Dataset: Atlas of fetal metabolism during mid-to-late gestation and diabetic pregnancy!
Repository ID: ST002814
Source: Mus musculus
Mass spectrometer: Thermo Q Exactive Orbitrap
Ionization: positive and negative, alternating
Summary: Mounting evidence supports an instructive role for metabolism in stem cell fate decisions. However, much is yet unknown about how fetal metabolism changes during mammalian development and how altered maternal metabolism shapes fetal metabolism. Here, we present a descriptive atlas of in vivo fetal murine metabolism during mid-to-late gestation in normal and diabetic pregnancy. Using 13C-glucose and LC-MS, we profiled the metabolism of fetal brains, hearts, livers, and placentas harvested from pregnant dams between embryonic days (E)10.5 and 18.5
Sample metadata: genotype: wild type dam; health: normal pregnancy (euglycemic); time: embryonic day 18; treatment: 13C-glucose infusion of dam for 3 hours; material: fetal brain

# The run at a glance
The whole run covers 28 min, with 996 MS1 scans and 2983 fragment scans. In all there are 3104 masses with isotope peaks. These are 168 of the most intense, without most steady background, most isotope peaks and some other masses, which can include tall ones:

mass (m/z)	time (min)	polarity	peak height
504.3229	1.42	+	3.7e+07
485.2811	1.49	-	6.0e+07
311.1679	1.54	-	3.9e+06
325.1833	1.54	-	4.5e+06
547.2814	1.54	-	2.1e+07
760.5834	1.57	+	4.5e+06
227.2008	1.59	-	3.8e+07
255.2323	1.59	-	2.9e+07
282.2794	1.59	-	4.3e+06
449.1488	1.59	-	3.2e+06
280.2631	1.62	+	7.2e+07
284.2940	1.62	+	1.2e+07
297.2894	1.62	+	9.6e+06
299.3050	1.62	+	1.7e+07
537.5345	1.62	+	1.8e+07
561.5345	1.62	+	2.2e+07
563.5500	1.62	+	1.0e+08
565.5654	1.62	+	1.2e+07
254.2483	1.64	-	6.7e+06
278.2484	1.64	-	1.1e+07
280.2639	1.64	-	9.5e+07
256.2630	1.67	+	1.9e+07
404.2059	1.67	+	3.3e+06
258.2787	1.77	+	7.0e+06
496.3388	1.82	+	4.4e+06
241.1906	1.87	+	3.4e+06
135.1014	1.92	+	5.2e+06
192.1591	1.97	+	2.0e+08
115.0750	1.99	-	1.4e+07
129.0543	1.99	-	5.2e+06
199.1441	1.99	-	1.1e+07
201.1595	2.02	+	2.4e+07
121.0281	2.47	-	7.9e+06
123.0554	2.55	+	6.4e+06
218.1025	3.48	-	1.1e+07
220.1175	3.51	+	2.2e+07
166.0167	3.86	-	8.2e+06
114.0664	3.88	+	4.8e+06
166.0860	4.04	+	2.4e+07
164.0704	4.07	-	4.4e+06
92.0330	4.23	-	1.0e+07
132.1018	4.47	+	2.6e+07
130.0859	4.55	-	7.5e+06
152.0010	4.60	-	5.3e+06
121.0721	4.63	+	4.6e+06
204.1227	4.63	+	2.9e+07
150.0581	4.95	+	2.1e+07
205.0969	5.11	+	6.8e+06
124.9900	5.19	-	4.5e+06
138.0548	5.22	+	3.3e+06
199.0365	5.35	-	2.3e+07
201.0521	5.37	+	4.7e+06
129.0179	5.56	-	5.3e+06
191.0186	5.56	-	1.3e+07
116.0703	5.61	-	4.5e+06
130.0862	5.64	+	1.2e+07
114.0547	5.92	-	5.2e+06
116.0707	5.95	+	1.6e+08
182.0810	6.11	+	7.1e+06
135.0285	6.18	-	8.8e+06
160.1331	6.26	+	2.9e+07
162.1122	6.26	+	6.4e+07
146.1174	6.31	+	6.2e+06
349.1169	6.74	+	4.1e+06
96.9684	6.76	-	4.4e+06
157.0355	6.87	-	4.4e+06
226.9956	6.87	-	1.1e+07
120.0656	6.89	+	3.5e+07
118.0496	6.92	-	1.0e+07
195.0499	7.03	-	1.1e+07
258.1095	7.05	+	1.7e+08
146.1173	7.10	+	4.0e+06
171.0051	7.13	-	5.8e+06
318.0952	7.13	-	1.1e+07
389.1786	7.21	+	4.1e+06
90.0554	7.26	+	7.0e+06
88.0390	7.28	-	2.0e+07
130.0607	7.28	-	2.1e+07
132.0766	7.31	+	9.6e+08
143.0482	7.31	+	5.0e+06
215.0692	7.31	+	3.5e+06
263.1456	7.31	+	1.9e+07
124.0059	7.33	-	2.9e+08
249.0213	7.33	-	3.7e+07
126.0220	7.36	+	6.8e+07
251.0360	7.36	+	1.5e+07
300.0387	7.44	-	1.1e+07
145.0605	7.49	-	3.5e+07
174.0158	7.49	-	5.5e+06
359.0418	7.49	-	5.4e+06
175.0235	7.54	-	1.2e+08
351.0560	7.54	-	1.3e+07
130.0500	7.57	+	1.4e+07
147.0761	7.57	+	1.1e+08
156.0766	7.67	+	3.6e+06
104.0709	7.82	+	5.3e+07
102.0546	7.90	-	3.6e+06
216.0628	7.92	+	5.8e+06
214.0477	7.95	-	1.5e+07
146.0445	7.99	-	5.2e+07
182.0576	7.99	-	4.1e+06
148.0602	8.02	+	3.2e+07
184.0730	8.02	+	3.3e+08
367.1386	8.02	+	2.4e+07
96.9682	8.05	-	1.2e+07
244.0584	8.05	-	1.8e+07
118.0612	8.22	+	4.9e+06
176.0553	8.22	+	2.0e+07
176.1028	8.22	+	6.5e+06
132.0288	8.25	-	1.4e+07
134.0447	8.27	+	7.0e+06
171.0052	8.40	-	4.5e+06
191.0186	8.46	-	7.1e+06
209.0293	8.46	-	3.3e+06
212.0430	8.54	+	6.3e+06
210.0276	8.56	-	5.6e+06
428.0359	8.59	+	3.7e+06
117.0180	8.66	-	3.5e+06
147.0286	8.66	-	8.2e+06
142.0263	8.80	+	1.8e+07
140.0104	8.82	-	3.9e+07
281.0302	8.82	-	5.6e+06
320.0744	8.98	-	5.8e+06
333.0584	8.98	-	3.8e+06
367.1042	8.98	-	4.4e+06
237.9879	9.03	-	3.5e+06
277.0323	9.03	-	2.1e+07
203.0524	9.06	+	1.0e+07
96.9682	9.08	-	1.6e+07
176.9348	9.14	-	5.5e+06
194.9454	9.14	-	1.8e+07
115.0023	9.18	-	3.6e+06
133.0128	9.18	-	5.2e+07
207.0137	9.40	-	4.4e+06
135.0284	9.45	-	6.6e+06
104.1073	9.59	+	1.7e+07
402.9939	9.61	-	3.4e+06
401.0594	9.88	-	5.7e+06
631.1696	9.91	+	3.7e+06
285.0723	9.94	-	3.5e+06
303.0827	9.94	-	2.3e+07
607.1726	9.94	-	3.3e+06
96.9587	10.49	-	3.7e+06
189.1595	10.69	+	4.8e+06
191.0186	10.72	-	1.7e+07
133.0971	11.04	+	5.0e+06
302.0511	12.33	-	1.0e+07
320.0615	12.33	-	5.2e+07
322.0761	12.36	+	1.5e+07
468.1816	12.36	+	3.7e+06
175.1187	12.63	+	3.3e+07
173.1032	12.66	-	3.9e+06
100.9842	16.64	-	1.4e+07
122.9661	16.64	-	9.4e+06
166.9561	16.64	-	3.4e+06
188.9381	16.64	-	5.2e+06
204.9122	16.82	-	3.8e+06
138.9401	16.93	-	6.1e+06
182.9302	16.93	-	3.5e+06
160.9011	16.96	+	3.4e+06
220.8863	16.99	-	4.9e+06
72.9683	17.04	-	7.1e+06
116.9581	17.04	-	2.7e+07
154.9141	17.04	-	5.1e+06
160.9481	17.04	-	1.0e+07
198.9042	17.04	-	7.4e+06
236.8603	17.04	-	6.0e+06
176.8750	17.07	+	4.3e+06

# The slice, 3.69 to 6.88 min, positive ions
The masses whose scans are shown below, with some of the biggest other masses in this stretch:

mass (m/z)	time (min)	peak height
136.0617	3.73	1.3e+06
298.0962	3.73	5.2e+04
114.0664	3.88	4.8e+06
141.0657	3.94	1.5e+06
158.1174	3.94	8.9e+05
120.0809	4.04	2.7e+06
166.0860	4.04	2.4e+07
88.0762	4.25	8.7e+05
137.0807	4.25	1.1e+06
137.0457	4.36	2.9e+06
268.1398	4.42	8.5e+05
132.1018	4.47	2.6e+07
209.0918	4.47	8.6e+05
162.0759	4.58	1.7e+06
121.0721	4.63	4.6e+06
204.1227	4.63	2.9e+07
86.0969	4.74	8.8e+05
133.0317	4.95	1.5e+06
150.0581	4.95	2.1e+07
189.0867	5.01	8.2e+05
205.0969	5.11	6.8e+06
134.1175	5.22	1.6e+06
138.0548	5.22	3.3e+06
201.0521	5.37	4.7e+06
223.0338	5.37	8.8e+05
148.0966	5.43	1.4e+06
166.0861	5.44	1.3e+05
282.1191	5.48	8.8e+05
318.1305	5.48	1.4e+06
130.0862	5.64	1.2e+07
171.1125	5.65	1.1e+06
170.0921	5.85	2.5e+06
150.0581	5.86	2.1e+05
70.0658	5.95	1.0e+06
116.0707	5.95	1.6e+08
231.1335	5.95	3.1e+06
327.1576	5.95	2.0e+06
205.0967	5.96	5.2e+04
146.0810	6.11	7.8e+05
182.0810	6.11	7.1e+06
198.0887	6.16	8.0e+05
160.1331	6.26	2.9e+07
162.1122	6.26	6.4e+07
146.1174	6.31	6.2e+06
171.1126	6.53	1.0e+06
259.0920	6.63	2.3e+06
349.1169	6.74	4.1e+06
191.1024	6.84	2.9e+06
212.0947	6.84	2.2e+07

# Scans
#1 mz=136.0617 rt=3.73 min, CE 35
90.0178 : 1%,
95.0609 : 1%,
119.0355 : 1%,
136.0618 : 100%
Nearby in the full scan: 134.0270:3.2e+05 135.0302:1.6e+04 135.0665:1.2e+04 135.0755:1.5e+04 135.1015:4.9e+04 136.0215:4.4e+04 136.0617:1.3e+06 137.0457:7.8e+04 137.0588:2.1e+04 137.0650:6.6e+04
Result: Composition C5H6N5+; not identified further.

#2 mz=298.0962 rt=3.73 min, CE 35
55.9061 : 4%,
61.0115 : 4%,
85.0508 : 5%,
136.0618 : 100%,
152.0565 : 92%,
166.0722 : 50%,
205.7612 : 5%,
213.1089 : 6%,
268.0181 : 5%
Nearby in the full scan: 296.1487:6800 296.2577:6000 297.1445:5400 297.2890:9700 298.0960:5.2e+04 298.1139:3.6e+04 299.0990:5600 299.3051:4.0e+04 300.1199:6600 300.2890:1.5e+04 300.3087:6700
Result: Tentatively 5'-methylthioadenosine, CSCC1OC(n2cnc3c(N)ncnc32)C(O)C1O (C11H15N5O3S, [M+H]+). This scan alone may not settle the call. Estimated probability 0.63.
Possible structures for C11H15N5O3S [M+H]+ (probability):
0.63 5'-methylthioadenosine, CSCC1OC(n2cnc3c(N)ncnc32)C(O)C1O
0.37 none of these
Peaks:
166.0722 C6H8N5O+
152.0565 C5H6N5O+
136.0618 C5H6N5+
61.0115 C2H5S+

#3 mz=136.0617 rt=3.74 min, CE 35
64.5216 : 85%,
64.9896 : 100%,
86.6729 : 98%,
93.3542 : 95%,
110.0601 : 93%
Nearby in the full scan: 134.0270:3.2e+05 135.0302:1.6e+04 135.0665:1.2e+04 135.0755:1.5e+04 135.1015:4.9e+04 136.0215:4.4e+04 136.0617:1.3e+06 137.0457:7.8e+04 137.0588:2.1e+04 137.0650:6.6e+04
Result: Ion formula probably C5H6N5+. This scan alone may not settle the call. Much of the strong signal is not assigned to this ion.

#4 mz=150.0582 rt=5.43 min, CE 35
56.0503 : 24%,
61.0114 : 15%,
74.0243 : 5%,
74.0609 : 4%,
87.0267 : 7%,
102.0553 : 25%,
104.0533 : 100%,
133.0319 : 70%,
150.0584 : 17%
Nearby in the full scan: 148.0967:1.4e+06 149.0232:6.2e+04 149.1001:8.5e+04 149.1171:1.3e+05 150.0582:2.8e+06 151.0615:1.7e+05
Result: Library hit: Methionine; C5H11NO2S; [M+H]+; CSCCC(N)C(=O)O. No standard was run, so an isomer is possible. (Organic acids and derivatives > Carboxylic acids and derivatives).
Peaks:
150.0584 precursor
133.0319 C5H9O2S+ (loss of NH3)
104.0533 C4H10NS+ (loss of CH2O2)
102.0553 C4H8NO2+ (loss of CH4S)
87.0267 C4H7S+ (loss of CH5NO2)
74.0609 C3H8NO+ (loss of C2H4OS)
74.0243 C2H4NO2+ (loss of C3H8S)
61.0114 C2H5S+ (loss of C3H7NO2)
56.0503 C3H6N+ (loss of C2H6O2S)

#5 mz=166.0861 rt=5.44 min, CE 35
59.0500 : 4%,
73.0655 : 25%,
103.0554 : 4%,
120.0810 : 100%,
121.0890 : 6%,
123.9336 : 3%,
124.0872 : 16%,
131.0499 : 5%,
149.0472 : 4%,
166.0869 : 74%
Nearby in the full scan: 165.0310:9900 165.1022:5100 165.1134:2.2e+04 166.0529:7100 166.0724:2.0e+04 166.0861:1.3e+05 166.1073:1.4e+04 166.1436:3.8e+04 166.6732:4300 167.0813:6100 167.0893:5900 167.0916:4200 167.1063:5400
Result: C9H11NO2, seen as [M+H]+; assigned to Phenylalanine, NC(Cc1ccccc1)C(=O)O. Estimated probability 0.90. Likely class: Carboxylic acids and derivatives.
Possible structures for C9H11NO2 [M+H]+ (probability):
0.90 Phenylalanine, NC(Cc1ccccc1)C(=O)O
0.10 none of these
Peaks:
166.0869 precursor
131.0499 C9H7O+ (loss of H2O + NH3)
120.0810 C8H10N+ phenylalanine immonium
73.0655 C4H9O+ (loss of C5H3NO)

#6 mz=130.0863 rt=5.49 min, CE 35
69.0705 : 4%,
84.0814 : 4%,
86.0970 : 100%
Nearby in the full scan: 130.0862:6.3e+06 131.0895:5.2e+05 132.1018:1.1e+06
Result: Composition C6H12NO2+; not identified further. Estimated probability 1.00.
Peaks:
86.0970 C5H12N+ (loss of CO2)
69.0705 C5H9+ (loss of CH3NO2)

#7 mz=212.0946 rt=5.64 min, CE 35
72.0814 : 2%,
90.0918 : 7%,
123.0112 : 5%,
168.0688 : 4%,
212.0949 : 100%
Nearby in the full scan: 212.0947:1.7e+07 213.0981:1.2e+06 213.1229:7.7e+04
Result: Composition C7H18NO4S+; not identified further. Estimated probability 1.00. Likely class: Organic sulfonic acids and derivatives.
Peaks:
212.0949 precursor
168.0688 C5H14NO3S+ (loss of C2H4O)
123.0112 C3H7O3S+ (loss of C4H11NO)
90.0918 C4H12NO+
72.0814 C4H10N+

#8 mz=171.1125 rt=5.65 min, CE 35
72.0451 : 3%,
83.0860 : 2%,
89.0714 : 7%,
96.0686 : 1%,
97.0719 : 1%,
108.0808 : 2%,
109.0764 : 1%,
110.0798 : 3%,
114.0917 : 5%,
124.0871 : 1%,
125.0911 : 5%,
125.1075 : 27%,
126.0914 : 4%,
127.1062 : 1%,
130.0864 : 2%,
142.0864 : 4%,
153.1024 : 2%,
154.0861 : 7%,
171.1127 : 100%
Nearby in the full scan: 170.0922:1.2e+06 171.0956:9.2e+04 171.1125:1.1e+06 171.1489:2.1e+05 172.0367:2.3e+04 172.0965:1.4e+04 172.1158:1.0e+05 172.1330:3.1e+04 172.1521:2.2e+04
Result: Composition C8H15N2O2+; not identified further. Estimated probability 0.99.
Possible structures for C8H14N2O2 [M+H]+ (probability):
0.10 1,5-diazecane-2,6-dione, O=C1CCCCNC(=O)CCN1
0.90 none of these
Peaks:
171.1127 precursor
154.0861 C8H12NO2+ (loss of NH3)
153.1024 C8H13N2O+ (loss of H2O)
142.0864 C7H12NO2+ (loss of CH3N)
130.0864 C6H12NO2+ (loss of C2H3N)
126.0914 C7H12NO+ (loss of CH3NO)
125.1075 C7H13N2+ (loss of CH2O2)
114.0917 C6H12NO+ (loss of C2H3NO)
108.0808 C7H10N+ (loss of CH5NO2)
89.0714 C3H9N2O+ (loss of C5H6O)
83.0860 C6H11+ (loss of C2H4N2O2)
72.0451 C3H6NO+ (loss of C5H9NO)

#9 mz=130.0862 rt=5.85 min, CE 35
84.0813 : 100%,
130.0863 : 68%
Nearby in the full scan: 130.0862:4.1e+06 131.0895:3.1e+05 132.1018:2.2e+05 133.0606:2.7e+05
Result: Ion C6H12NO2+, likely [M+H]+ of C6H11NO2; structure open. Estimated probability 0.97. Likely class: Carboxylic acids and derivatives.
Peaks:
130.0863 precursor
84.0813 C5H10N+ (loss of CH2O2)

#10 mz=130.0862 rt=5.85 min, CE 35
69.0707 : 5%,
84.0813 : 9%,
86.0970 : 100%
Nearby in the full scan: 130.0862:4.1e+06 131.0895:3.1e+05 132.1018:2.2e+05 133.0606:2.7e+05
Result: Composition C6H12NO2+; not identified further. Estimated probability 1.00.
Peaks:
86.0970 C5H12N+ (loss of CO2)
84.0813 C5H10N+ (loss of CH2O2)
69.0707 C5H9+ (loss of CH3NO2)

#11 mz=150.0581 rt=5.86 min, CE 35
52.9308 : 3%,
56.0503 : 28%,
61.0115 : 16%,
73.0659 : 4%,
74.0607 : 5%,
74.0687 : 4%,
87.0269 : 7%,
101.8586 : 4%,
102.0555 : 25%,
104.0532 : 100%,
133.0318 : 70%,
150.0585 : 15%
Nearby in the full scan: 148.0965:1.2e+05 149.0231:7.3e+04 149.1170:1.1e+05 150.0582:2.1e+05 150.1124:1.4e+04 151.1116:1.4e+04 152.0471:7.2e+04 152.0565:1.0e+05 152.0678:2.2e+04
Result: [M+H]+ of Methionine (C5H11NO2S); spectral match. CSCCC(N)C(=O)O. Class: Organic acids and derivatives / Carboxylic acids and derivatives.
Peaks:
150.0585 precursor
133.0318 C5H9O2S+ (loss of NH3)
104.0532 C4H10NS+ (loss of CH2O2)
102.0555 C4H8NO2+ (loss of CH4S)
87.0269 C4H7S+ (loss of CH5NO2)
74.0607 C3H8NO+ (loss of C2H4OS)
61.0115 C2H5S+ (loss of C3H7NO2)
56.0503 C3H6N+ (loss of C2H6O2S)

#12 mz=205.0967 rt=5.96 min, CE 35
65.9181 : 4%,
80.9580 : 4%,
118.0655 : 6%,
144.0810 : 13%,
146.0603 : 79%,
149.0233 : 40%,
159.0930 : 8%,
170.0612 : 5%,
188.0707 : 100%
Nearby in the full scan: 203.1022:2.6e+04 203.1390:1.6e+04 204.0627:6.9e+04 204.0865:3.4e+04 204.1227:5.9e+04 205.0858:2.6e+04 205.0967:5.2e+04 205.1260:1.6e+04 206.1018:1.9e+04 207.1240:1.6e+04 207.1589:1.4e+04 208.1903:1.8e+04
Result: [M+H]+, C11H12N2O2, NC(Cc1c[nH]c2ccccc12)C(=O)O, Tryptophan [level 2] The spectrum does not separate it from O=C(O)CNCc1c[nH]c2ccccc12. Compound class: Organoheterocyclic compounds > Indoles and derivatives.
Peaks:
188.0707 C11H10NO2+ (loss of NH3)
170.0612 C11H8NO+ (loss of H2O + NH3)
146.0603 C9H8NO+ (loss of C2H5NO)
144.0810 C10H10N+ (loss of CH3NO2)
118.0655 C8H8N+ (loss of C3H5NO2)

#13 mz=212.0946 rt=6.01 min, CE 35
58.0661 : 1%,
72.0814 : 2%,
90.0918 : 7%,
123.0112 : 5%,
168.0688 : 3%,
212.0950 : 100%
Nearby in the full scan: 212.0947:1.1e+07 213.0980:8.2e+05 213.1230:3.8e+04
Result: Composition C7H18NO4S+; not identified further. Estimated probability 1.00. Likely class: Organic sulfonic acids and derivatives.
Peaks:
212.0950 precursor
168.0688 C5H14NO3S+ (loss of C2H4O)
123.0112 C3H7O3S+ (loss of C4H11NO)
90.0918 C4H12NO+
72.0814 C4H10N+
58.0661 C3H8N+

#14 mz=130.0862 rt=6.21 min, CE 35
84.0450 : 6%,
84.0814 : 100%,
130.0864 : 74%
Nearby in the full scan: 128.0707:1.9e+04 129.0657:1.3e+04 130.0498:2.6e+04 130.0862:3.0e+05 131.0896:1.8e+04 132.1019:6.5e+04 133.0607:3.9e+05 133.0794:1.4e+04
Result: Ion C6H12NO2+, likely [M+H]+ of C6H11NO2; structure open. Estimated probability 0.97. Likely class: Carboxylic acids and derivatives.
Possible structures for C6H11NO2 [M+H]+ (probability):
0.13 Pipecolic acid, O=C(O)C1CCCCN1
0.87 none of these
Peaks:
130.0864 precursor
84.0814 C5H10N+ (loss of CH2O2)
84.0450 C4H6NO+ (loss of C2H6O)

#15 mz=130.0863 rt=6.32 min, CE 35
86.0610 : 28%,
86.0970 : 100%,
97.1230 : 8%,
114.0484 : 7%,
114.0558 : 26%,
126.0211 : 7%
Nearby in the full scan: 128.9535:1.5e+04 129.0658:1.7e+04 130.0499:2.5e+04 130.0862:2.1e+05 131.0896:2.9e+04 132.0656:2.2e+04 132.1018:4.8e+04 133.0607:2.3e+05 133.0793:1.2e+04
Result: Composition C6H12NO2+; not identified further. Estimated probability 1.00.
Peaks:
114.0558 C5H8NO2+ (loss of CH4)
86.0970 C5H12N+ (loss of CO2)
86.0610 C4H8NO+ (loss of C2H4O)

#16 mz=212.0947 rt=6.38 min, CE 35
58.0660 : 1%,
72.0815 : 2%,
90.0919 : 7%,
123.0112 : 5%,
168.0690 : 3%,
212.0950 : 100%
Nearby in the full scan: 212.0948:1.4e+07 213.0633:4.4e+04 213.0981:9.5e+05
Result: Composition C7H18NO4S+; not identified further. Estimated probability 1.00. Likely class: Organic sulfonic acids and derivatives.
Peaks:
212.0950 precursor
168.0690 C5H14NO3S+ (loss of C2H4O)
123.0112 C3H7O3S+ (loss of C4H11NO)
90.0919 C4H12NO+
72.0815 C4H10N+
58.0660 C3H8N+

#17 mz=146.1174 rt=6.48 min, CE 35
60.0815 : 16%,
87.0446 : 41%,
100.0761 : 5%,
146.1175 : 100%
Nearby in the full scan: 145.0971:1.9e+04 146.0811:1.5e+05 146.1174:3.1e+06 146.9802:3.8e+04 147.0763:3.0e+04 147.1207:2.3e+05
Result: Composition C7H16NO2+; not identified further. Estimated probability 1.00.
Possible structures for C7H16NO2 [M]+ (probability):
0.41 Acetylcholine, CC(=O)OCC[N+](C)(C)C
0.13 Deoxycarnitine, C[N+](C)(C)CCCC(=O)O
0.46 none of these
Peaks:
146.1175 precursor
100.0761 C5H10NO+ (loss of C2H6O)
87.0446 C4H7O2+ (loss of C3H9N)
60.0815 C3H10N+ (loss of C4H6O2)

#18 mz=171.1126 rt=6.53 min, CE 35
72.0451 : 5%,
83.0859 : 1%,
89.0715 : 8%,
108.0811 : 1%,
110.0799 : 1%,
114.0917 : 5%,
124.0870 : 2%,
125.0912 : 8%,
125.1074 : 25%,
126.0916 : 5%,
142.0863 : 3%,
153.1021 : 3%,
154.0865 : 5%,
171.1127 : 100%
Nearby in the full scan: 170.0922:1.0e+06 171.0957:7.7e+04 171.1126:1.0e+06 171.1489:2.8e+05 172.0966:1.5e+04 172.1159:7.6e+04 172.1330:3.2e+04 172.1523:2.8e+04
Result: Composition C8H15N2O2+; not identified further. Estimated probability 0.99.
Possible structures for C8H14N2O2 [M+H]+ (probability):
0.10 1,5-diazecane-2,6-dione, O=C1CCCCNC(=O)CCN1
0.90 none of these
Peaks:
171.1127 precursor
154.0865 C8H12NO2+ (loss of NH3)
153.1021 C8H13N2O+ (loss of H2O)
142.0863 C7H12NO2+ (loss of CH3N)
126.0916 C7H12NO+ (loss of CH3NO)
125.1074 C7H13N2+ (loss of CH2O2)
114.0917 C6H12NO+ (loss of C2H3NO)
108.0811 C7H10N+ (loss of CH5NO2)
89.0715 C3H9N2O+ (loss of C5H6O)
83.0859 C6H11+ (loss of C2H4N2O2)
72.0451 C3H6NO+ (loss of C5H9NO)

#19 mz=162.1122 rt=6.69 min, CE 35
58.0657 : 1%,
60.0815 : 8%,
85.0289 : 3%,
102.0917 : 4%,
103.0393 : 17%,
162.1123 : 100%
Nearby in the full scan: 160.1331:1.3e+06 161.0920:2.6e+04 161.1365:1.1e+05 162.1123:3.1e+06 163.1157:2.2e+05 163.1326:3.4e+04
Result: Composition C7H16NO3+; not identified further. Estimated probability 1.00.
Peaks:
162.1123 precursor
103.0393 C4H7O3+ (loss of C3H9N)
102.0917 C5H12NO+ (loss of C2H4O2)
85.0289 C4H5O2+
60.0815 C3H10N+

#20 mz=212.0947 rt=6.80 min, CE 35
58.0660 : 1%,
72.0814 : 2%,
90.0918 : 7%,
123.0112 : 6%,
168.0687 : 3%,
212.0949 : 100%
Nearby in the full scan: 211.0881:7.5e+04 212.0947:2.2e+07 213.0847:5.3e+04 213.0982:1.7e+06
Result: Composition C7H18NO4S+; not identified further. Estimated probability 1.00. Likely class: Organic sulfonic acids and derivatives.
Peaks:
212.0949 precursor
168.0687 C5H14NO3S+ (loss of C2H4O)
123.0112 C3H7O3S+ (loss of C4H11NO)
90.0918 C4H12NO+
72.0814 C4H10N+
58.0660 C3H8N+

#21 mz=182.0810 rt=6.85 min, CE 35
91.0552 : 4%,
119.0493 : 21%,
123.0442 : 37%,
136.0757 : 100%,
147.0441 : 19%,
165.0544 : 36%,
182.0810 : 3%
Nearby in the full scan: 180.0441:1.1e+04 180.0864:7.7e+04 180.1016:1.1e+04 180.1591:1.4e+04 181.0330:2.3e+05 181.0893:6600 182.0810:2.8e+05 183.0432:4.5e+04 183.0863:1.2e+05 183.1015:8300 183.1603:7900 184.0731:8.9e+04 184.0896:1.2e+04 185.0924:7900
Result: [M+H]+, C9H11NO3, NC(Cc1ccc(O)cc1)C(=O)O, Tyrosine [level 2]. (Organic acids and derivatives / Carboxylic acids and derivatives).
Peaks:
182.0810 precursor
165.0544 C9H9O3+ (loss of NH3)
147.0441 C9H7O2+ (loss of H2O + NH3)
136.0757 C8H10NO+ (loss of CH2O2)
123.0442 C7H7O2+ (loss of C2H5NO)
119.0493 C8H7O+ (loss of CH5NO2)
91.0552 C7H7+ (loss of C2H5NO3)

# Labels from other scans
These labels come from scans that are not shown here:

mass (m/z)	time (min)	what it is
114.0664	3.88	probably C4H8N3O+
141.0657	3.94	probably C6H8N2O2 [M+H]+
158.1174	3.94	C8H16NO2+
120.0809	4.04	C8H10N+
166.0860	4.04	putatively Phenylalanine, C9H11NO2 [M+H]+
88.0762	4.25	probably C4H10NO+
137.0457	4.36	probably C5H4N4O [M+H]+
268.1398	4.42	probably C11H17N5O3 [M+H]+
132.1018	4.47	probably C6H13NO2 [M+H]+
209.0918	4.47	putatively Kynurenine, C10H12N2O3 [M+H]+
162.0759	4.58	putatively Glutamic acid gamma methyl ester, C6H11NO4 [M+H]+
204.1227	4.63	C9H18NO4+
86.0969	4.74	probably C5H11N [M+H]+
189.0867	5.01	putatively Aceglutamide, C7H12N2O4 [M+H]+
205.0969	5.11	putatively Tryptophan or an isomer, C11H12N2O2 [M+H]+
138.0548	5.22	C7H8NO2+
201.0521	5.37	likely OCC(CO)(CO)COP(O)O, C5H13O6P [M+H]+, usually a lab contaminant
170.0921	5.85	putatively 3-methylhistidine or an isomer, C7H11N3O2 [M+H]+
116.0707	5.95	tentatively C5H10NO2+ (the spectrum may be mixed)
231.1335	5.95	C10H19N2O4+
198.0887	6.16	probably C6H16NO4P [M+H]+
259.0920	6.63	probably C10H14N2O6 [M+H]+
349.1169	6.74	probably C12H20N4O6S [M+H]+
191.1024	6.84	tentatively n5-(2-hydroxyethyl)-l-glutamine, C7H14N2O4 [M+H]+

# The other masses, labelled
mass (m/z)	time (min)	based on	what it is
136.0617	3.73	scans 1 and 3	probably C5H6N5+
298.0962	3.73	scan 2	tentatively 5'-methylthioadenosine, C11H15N5O3S [M+H]+
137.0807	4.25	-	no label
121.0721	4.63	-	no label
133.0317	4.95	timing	probably [M+H-NH3]+ of the molecule that gives 150.0581 (putatively Methionine)
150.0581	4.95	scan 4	putatively Methionine, C5H11NO2S [M+H]+
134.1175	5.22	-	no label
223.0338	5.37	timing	probably [M+Na]+ of the molecule that gives 201.0521 (likely OCC(CO)(CO)COP(O)O), usually a lab contaminant
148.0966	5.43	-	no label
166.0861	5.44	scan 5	Phenylalanine, C9H11NO2 [M+H]+
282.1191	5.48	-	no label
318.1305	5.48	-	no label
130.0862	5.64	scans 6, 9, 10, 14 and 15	probably C6H11NO2 [M+H]+
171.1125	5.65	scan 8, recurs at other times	C8H15N2O2+ (perhaps background, or a peak's tail)
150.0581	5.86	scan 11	putatively Methionine, C5H11NO2S [M+H]+
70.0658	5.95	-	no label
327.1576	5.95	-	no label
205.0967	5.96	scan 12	putatively Tryptophan or an isomer, C11H12N2O2 [M+H]+
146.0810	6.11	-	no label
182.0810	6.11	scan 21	putatively Tyrosine, C9H11NO3 [M+H]+
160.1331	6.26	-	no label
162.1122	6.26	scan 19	C7H16NO3+
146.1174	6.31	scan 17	C7H16NO2+
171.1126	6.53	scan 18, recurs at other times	C8H15N2O2+ (perhaps background, or a peak's tail)
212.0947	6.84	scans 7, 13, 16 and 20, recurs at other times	C7H18NO4S+ (perhaps background, or a peak's tail)

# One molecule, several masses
- At 4.95 min, 2 masses probably come from one molecule, putatively Methionine (C5H11NO2S): 150.0581 [M+H]+ and 133.0317 [M+H-NH3]+.
- At 5.37 min, 2 masses probably come from one molecule, likely OCC(CO)(CO)COP(O)O (C5H13O6P), usually a lab contaminant: 201.0521 [M+H]+ and 223.0338 [M+Na]+.